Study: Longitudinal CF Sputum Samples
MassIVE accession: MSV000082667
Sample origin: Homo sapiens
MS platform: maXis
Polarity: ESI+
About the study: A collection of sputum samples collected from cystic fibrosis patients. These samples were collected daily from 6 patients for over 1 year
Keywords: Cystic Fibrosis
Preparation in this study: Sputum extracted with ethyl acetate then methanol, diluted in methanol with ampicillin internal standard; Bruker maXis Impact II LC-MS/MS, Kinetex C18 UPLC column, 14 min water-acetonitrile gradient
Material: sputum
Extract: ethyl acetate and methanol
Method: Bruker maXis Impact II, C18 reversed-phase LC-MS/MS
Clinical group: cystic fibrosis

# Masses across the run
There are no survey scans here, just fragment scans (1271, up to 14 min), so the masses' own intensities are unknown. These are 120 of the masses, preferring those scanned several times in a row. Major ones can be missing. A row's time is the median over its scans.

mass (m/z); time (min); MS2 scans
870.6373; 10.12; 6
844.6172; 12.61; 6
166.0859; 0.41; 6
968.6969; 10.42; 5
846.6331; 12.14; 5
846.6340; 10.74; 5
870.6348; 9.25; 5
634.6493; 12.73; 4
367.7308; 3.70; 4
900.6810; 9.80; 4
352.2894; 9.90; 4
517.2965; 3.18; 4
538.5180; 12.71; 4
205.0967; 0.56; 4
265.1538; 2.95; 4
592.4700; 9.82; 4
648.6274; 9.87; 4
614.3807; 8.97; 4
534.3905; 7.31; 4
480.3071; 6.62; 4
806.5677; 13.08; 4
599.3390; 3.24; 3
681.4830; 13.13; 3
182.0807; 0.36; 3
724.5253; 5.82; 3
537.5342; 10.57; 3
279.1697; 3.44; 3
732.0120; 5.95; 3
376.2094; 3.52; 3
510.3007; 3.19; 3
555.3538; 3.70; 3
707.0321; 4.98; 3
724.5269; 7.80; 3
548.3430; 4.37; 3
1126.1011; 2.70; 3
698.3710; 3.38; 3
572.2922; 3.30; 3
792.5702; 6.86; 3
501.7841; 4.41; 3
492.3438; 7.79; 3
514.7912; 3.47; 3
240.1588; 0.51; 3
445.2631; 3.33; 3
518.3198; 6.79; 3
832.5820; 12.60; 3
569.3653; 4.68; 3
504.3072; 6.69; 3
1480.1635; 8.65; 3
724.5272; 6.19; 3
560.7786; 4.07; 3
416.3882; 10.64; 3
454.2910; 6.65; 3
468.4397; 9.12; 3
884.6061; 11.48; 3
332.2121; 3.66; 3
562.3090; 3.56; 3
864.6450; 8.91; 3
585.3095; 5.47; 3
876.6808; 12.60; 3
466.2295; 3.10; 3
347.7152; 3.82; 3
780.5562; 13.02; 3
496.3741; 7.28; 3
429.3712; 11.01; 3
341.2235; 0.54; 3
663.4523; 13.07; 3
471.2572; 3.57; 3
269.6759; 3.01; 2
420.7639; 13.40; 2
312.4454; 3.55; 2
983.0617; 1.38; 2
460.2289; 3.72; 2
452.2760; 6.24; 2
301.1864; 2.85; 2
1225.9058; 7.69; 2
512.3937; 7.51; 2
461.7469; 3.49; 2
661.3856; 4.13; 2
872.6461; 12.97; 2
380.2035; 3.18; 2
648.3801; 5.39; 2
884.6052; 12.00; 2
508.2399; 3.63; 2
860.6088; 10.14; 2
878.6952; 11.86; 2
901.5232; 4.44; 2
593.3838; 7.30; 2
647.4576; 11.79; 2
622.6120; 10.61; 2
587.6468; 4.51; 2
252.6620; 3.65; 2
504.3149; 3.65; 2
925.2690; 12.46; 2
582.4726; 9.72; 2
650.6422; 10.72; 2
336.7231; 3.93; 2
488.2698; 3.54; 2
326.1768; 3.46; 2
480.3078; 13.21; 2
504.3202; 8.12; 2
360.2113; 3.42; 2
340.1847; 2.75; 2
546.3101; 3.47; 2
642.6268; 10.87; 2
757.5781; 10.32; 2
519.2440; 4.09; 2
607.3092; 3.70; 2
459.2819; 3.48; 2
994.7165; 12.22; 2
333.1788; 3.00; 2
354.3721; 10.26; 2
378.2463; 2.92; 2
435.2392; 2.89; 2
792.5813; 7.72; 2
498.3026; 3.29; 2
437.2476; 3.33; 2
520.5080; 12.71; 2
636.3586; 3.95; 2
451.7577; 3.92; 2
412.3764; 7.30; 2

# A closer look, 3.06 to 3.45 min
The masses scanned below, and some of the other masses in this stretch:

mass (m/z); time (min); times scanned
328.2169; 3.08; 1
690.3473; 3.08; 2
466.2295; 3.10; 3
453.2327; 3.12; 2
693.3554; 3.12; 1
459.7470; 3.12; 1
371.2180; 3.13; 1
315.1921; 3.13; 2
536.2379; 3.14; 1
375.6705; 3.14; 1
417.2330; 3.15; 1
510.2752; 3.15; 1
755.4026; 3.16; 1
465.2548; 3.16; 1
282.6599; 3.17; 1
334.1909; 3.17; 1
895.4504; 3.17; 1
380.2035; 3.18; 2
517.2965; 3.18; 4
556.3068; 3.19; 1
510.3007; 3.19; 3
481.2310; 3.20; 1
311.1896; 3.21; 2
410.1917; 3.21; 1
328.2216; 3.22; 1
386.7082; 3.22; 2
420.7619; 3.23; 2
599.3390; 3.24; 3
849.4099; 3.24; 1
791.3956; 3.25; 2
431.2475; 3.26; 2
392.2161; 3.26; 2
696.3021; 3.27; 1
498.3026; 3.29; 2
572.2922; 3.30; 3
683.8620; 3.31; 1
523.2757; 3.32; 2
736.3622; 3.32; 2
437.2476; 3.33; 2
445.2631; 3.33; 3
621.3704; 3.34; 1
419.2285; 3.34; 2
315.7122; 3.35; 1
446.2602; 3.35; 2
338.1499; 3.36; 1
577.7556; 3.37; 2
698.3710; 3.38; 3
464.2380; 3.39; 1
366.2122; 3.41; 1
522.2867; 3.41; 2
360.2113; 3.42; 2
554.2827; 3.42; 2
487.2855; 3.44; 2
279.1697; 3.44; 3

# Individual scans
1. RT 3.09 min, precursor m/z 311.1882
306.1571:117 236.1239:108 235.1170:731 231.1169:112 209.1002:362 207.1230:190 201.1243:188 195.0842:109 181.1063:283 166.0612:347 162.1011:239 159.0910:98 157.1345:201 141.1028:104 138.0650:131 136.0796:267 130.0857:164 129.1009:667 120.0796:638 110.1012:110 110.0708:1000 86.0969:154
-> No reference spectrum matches. No confident formula. Fragments with one fitting formula: 110.0708 C5H8N3+. Often a marker: 110.0708 (histidine immonium); isomers are possible.

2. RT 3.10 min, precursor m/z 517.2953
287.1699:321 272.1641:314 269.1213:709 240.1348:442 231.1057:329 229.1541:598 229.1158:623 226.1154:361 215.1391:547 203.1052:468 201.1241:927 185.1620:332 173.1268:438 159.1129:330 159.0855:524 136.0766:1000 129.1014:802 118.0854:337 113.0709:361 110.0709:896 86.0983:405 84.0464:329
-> Ion C22H41N6O8+, likely [M+H]+ of C22H40N6O8; structure open. A better scan would help confirm this.

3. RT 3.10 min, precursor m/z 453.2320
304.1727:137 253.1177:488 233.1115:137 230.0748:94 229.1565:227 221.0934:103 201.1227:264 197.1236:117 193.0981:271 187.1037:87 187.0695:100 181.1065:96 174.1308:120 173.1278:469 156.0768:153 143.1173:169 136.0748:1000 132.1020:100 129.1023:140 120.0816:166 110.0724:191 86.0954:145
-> Tentatively CC(C)CC(NC(=O)C(N)CO)C(=O)NC(Cc1ccc(O)cc1)C(=O)NC(C)C(=O)O or a related isomer (C21H32N4O7, [M+H]+). A better scan would help confirm this.
Possible structures for C21H32N4O7 [M+H]+ (probability): CC(C)CC(NC(=O)C(N)CO)C(=O)NC(Cc1ccc(O)cc1)C(=O)NC(C)C(=O)O (13%); CCC(C)C(NC(=O)C(N)CO)C(=O)NC(Cc1ccc(O)cc1)C(=O)NC(C)C(=O)O (in silico) (3%); other (84%)

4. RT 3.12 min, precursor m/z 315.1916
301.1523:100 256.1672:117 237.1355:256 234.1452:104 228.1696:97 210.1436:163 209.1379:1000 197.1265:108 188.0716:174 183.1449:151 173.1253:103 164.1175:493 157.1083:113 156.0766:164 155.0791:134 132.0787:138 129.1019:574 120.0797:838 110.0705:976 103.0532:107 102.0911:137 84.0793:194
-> Best ion formula, uncertain: C15H27N2O5+. A better scan would help confirm this.

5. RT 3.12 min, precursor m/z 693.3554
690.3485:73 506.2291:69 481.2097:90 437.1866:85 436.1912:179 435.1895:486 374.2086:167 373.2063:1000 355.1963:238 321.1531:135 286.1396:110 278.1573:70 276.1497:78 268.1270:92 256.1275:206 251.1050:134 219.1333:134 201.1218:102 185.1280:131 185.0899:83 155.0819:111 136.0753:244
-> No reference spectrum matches. No confident formula. Fragments with one fitting formula: 136.0753 C8H10NO+. Often a marker: 136.0753 (tyrosine immonium); isomers are possible.

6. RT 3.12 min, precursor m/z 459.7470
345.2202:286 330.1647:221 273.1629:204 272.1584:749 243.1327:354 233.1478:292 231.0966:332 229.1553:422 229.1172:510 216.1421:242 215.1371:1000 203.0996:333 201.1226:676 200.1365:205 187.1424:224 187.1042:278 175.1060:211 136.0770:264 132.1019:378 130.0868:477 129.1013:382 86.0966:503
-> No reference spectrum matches. No confident formula. Fragments with one fitting formula: 132.1019 C6H14NO2+, 86.0966 C5H12N+. Often a marker: 86.0966 (leucine or isoleucine immonium); isomers are possible.

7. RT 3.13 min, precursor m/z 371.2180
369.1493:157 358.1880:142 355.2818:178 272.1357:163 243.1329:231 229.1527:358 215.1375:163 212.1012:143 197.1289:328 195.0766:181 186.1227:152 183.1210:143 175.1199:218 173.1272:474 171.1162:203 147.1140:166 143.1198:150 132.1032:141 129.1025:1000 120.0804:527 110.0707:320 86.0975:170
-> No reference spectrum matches. No confident formula. Fragments with one fitting formula: 171.1162 C13H15+, 129.1025 C6H13N2O+, 120.0804 C8H10N+, 110.0707 C5H8N3+. Often a marker: 120.0804 (phenylalanine immonium), 110.0707 (histidine immonium); isomers are possible.

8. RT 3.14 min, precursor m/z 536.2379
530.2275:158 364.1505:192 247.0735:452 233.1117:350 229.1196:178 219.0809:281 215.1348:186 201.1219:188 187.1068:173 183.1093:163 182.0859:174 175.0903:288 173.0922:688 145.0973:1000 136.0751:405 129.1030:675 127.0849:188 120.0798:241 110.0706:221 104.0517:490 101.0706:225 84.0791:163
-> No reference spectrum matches. No confident formula. Fragments with one fitting formula: 173.0922 C7H13N2O3+, 145.0973 C6H13N2O2+, 136.0751 C8H10NO+, 110.0706 C5H8N3+, 101.0706 C4H9N2O+. Often a marker: 136.0751 (tyrosine immonium), 110.0706 (histidine immonium); isomers are possible.

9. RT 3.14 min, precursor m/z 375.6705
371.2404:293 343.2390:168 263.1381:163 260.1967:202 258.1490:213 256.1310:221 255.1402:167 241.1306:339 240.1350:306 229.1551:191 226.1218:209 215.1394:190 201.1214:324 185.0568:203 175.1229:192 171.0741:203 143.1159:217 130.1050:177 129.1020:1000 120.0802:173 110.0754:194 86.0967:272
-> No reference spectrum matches. No confident formula. Fragments with one fitting formula: 129.1020 C6H13N2O+, 120.0802 C8H10N+, 86.0967 C5H12N+. Often a marker: 120.0802 (phenylalanine immonium), 86.0967 (leucine or isoleucine immonium); isomers are possible.

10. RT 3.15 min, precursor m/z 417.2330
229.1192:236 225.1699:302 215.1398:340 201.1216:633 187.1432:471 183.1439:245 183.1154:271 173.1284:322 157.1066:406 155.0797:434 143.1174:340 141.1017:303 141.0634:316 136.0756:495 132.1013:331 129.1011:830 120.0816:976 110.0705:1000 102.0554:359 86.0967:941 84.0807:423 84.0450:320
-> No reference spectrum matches. No confident formula. Fragments with one fitting formula: 136.0756 C8H10NO+, 110.0705 C5H8N3+, 102.0554 C4H8NO2+, 86.0967 C5H12N+, 84.0807 C5H10N+. Often a marker: 136.0756 (tyrosine immonium), 110.0705 (histidine immonium), 86.0967 (leucine or isoleucine immonium); isomers are possible.

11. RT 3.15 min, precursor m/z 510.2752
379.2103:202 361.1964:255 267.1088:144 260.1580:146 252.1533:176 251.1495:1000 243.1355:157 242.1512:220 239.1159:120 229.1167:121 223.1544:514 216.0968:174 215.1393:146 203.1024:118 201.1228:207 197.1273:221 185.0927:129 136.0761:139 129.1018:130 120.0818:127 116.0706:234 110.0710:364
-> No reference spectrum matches. No confident formula. Fragments with one fitting formula: 129.1018 C6H13N2O+, 116.0706 C5H10NO2+, 110.0710 C5H8N3+. Often a marker: 110.0710 (histidine immonium); isomers are possible.

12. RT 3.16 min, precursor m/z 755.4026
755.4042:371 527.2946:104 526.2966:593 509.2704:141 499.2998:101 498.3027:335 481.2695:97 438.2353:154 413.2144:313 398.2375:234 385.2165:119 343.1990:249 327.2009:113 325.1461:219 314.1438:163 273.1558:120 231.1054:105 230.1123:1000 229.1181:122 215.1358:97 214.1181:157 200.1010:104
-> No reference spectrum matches. No confident formula.

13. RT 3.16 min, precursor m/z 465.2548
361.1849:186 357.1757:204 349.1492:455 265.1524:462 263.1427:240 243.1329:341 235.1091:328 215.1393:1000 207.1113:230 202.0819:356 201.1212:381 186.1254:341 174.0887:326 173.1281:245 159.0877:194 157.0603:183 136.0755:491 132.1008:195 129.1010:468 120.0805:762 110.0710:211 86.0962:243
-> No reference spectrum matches. No confident formula. Fragments with one fitting formula: 173.1281 C8H17N2O2+, 136.0755 C8H10NO+, 120.0805 C8H10N+, 110.0710 C5H8N3+, 86.0962 C5H12N+. Often a marker: 136.0755 (tyrosine immonium), 120.0805 (phenylalanine immonium), 110.0710 (histidine immonium); isomers are possible.

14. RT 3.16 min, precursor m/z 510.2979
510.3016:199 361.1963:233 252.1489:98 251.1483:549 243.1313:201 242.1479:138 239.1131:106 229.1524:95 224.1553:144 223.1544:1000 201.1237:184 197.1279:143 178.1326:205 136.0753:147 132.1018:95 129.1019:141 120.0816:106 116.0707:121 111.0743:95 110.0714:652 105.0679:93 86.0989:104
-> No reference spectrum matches. No confident formula. Fragments with one fitting formula: 136.0753 C8H10NO+, 132.1018 C6H14NO2+, 129.1019 C6H13N2O+, 116.0707 C5H10NO2+, 110.0714 C5H8N3+. Often a marker: 110.0714 (histidine immonium); isomers are possible.

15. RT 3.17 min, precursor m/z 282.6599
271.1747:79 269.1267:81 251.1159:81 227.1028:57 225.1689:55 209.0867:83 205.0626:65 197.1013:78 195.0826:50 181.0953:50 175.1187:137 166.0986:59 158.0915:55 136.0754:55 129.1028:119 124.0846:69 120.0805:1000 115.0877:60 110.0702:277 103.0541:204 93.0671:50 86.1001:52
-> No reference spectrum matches. No confident formula.

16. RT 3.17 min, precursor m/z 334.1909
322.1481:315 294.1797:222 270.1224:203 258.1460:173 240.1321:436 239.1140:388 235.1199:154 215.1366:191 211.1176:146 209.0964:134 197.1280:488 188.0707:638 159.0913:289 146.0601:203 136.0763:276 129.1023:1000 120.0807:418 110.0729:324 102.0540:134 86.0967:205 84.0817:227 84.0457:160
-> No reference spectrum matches. No confident formula. Fragments with one fitting formula: 159.0913 C10H11N2+, 129.1023 C6H13N2O+, 120.0807 C8H10N+, 86.0967 C5H12N+. Often a marker: 159.0913 (tryptophan immonium), 120.0807 (phenylalanine immonium), 86.0967 (leucine or isoleucine immonium); isomers are possible.

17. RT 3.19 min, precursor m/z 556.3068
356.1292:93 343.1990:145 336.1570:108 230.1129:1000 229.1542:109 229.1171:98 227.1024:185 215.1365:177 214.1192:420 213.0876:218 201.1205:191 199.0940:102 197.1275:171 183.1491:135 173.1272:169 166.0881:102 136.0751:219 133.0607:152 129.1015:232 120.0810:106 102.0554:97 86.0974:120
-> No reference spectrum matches. No confident formula. Fragments with one fitting formula: 136.0751 C8H10NO+, 120.0810 C8H10N+, 102.0554 C4H8NO2+. Often a marker: 136.0751 (tyrosine immonium); isomers are possible.

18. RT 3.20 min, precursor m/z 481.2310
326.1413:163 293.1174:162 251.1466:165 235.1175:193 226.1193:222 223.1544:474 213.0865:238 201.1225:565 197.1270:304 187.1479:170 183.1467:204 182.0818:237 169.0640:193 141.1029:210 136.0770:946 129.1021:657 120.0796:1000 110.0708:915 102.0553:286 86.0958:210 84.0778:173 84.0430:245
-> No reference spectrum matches. No confident formula. Fragments with one fitting formula: 129.1021 C6H13N2O+, 110.0708 C5H8N3+, 102.0553 C4H8NO2+, 86.0958 C5H12N+. Often a marker: 110.0708 (histidine immonium), 86.0958 (leucine or isoleucine immonium); isomers are possible.

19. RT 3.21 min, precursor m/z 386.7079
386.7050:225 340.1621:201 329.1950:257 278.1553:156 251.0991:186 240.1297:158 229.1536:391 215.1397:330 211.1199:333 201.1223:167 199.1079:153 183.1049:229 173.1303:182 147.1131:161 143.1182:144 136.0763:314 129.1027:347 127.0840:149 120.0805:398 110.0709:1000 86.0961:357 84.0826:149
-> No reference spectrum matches. No confident formula. Fragments with one fitting formula: 147.1131 C6H15N2O2+, 143.1182 C7H15N2O+, 120.0805 C8H10N+, 110.0709 C5H8N3+, 86.0961 C5H12N+. Often a marker: 120.0805 (phenylalanine immonium), 110.0709 (histidine immonium), 86.0961 (leucine or isoleucine immonium); isomers are possible.

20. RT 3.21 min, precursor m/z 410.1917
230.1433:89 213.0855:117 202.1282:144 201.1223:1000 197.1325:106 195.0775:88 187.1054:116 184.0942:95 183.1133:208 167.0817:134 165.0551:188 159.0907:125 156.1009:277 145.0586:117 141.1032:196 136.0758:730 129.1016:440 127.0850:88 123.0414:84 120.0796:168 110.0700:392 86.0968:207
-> Tentatively Leu-Asp-Tyr, CC(C)CC(N)C(=O)NC(CC(=O)O)C(=O)NC(Cc1ccc(O)cc1)C(=O)O or a related isomer (C19H27N3O7, [M+H]+). Class: Polypeptides.

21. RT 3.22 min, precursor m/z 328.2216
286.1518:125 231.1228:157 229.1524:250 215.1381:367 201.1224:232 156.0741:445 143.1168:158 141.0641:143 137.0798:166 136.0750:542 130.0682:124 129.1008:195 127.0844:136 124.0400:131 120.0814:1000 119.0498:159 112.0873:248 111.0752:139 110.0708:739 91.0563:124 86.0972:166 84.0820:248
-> Tentatively Ile-Pro-Val, CCC(C)C(N)C(=O)N1CCCC1C(=O)NC(C(=O)O)C(C)C or a related isomer (C16H29N3O4, [M+H]+). A better scan would help confirm this.
Possible structures for C16H29N3O4 [M+H]+ (probability): Ile-Pro-Val, CCC(C)C(N)C(=O)N1CCCC1C(=O)NC(C(=O)O)C(C)C (22%); Leu-Pro-Val, CC(C)CC(N)C(=O)N1CCCC1C(=O)NC(C(=O)O)C(C)C (10%); other (68%)

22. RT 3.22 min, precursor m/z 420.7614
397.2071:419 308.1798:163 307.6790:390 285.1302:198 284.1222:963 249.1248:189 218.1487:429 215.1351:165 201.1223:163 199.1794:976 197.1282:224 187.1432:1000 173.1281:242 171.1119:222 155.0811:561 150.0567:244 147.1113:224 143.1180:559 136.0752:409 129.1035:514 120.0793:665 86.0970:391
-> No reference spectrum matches. No confident formula. Fragments with one fitting formula: 173.1281 C8H17N2O2+, 155.0811 C7H11N2O2+, 143.1180 C7H15N2O+, 136.0752 C8H10NO+. Often a marker: 136.0752 (tyrosine immonium); isomers are possible.

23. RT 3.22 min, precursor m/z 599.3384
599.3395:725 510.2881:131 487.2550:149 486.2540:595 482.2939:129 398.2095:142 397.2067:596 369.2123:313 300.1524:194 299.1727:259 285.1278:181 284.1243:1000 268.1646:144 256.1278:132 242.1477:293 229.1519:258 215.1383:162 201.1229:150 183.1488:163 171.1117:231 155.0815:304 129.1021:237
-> Ion C27H47N6O9+, likely [M+H]+ of C27H46N6O9; structure open.

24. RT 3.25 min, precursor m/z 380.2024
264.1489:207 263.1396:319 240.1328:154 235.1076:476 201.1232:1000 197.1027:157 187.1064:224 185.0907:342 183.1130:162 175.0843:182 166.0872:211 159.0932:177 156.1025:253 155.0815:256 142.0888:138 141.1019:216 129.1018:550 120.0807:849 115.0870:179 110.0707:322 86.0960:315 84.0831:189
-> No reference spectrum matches. No confident formula. Fragments with one fitting formula: 155.0815 C7H11N2O2+, 129.1018 C6H13N2O+, 120.0807 C8H10N+, 110.0707 C5H8N3+, 86.0960 C5H12N+. Often a marker: 120.0807 (phenylalanine immonium), 110.0707 (histidine immonium), 86.0960 (leucine or isoleucine immonium); isomers are possible.

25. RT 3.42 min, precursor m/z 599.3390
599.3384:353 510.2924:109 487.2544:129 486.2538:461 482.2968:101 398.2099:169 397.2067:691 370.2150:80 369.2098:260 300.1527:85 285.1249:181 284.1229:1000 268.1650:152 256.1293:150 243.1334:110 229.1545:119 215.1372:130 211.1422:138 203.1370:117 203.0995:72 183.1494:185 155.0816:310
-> Ion C27H47N6O9+, likely [M+H]+ of C27H46N6O9; structure open.

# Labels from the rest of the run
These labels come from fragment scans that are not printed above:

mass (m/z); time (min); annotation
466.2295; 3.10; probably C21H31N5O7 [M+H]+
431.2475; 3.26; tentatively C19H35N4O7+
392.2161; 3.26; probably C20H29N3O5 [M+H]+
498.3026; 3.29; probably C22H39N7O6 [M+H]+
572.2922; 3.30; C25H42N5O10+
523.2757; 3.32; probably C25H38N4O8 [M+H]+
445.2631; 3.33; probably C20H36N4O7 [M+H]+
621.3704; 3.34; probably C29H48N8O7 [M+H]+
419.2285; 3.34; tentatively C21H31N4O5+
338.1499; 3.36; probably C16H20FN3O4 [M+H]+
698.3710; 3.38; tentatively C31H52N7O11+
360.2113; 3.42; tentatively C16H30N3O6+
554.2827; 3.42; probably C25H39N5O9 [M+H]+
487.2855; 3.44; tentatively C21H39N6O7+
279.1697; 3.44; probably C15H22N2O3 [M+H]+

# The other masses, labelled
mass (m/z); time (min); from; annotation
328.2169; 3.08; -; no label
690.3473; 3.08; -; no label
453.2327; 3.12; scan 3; tentatively CC(C)CC(NC(=O)C(N)CO)C(=O)NC(Cc1ccc(O)cc1)C(=O)NC(C)C(=O)O or an isomer, C21H32N4O7 [M+H]+
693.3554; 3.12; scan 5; no label
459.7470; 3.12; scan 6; no label
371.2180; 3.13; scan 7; no label
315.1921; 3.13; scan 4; tentatively C15H27N2O5+
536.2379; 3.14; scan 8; no label
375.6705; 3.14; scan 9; no label
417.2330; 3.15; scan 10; no label
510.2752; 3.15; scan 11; no label
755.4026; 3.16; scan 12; no label
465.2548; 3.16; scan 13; no label
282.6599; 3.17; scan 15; no label
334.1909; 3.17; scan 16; no label
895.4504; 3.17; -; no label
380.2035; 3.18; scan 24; no label
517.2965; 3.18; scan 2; probably C22H40N6O8 [M+H]+
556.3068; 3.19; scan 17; no label
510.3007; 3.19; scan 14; no label
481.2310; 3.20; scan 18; no label
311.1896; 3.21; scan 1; no label
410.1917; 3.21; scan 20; tentatively Leu-Asp-Tyr or an isomer, C19H27N3O7 [M+H]+
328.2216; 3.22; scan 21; tentatively Ile-Pro-Val or an isomer, C16H29N3O4 [M+H]+
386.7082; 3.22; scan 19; no label
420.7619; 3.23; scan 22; no label
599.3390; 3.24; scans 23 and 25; probably C27H46N6O9 [M+H]+
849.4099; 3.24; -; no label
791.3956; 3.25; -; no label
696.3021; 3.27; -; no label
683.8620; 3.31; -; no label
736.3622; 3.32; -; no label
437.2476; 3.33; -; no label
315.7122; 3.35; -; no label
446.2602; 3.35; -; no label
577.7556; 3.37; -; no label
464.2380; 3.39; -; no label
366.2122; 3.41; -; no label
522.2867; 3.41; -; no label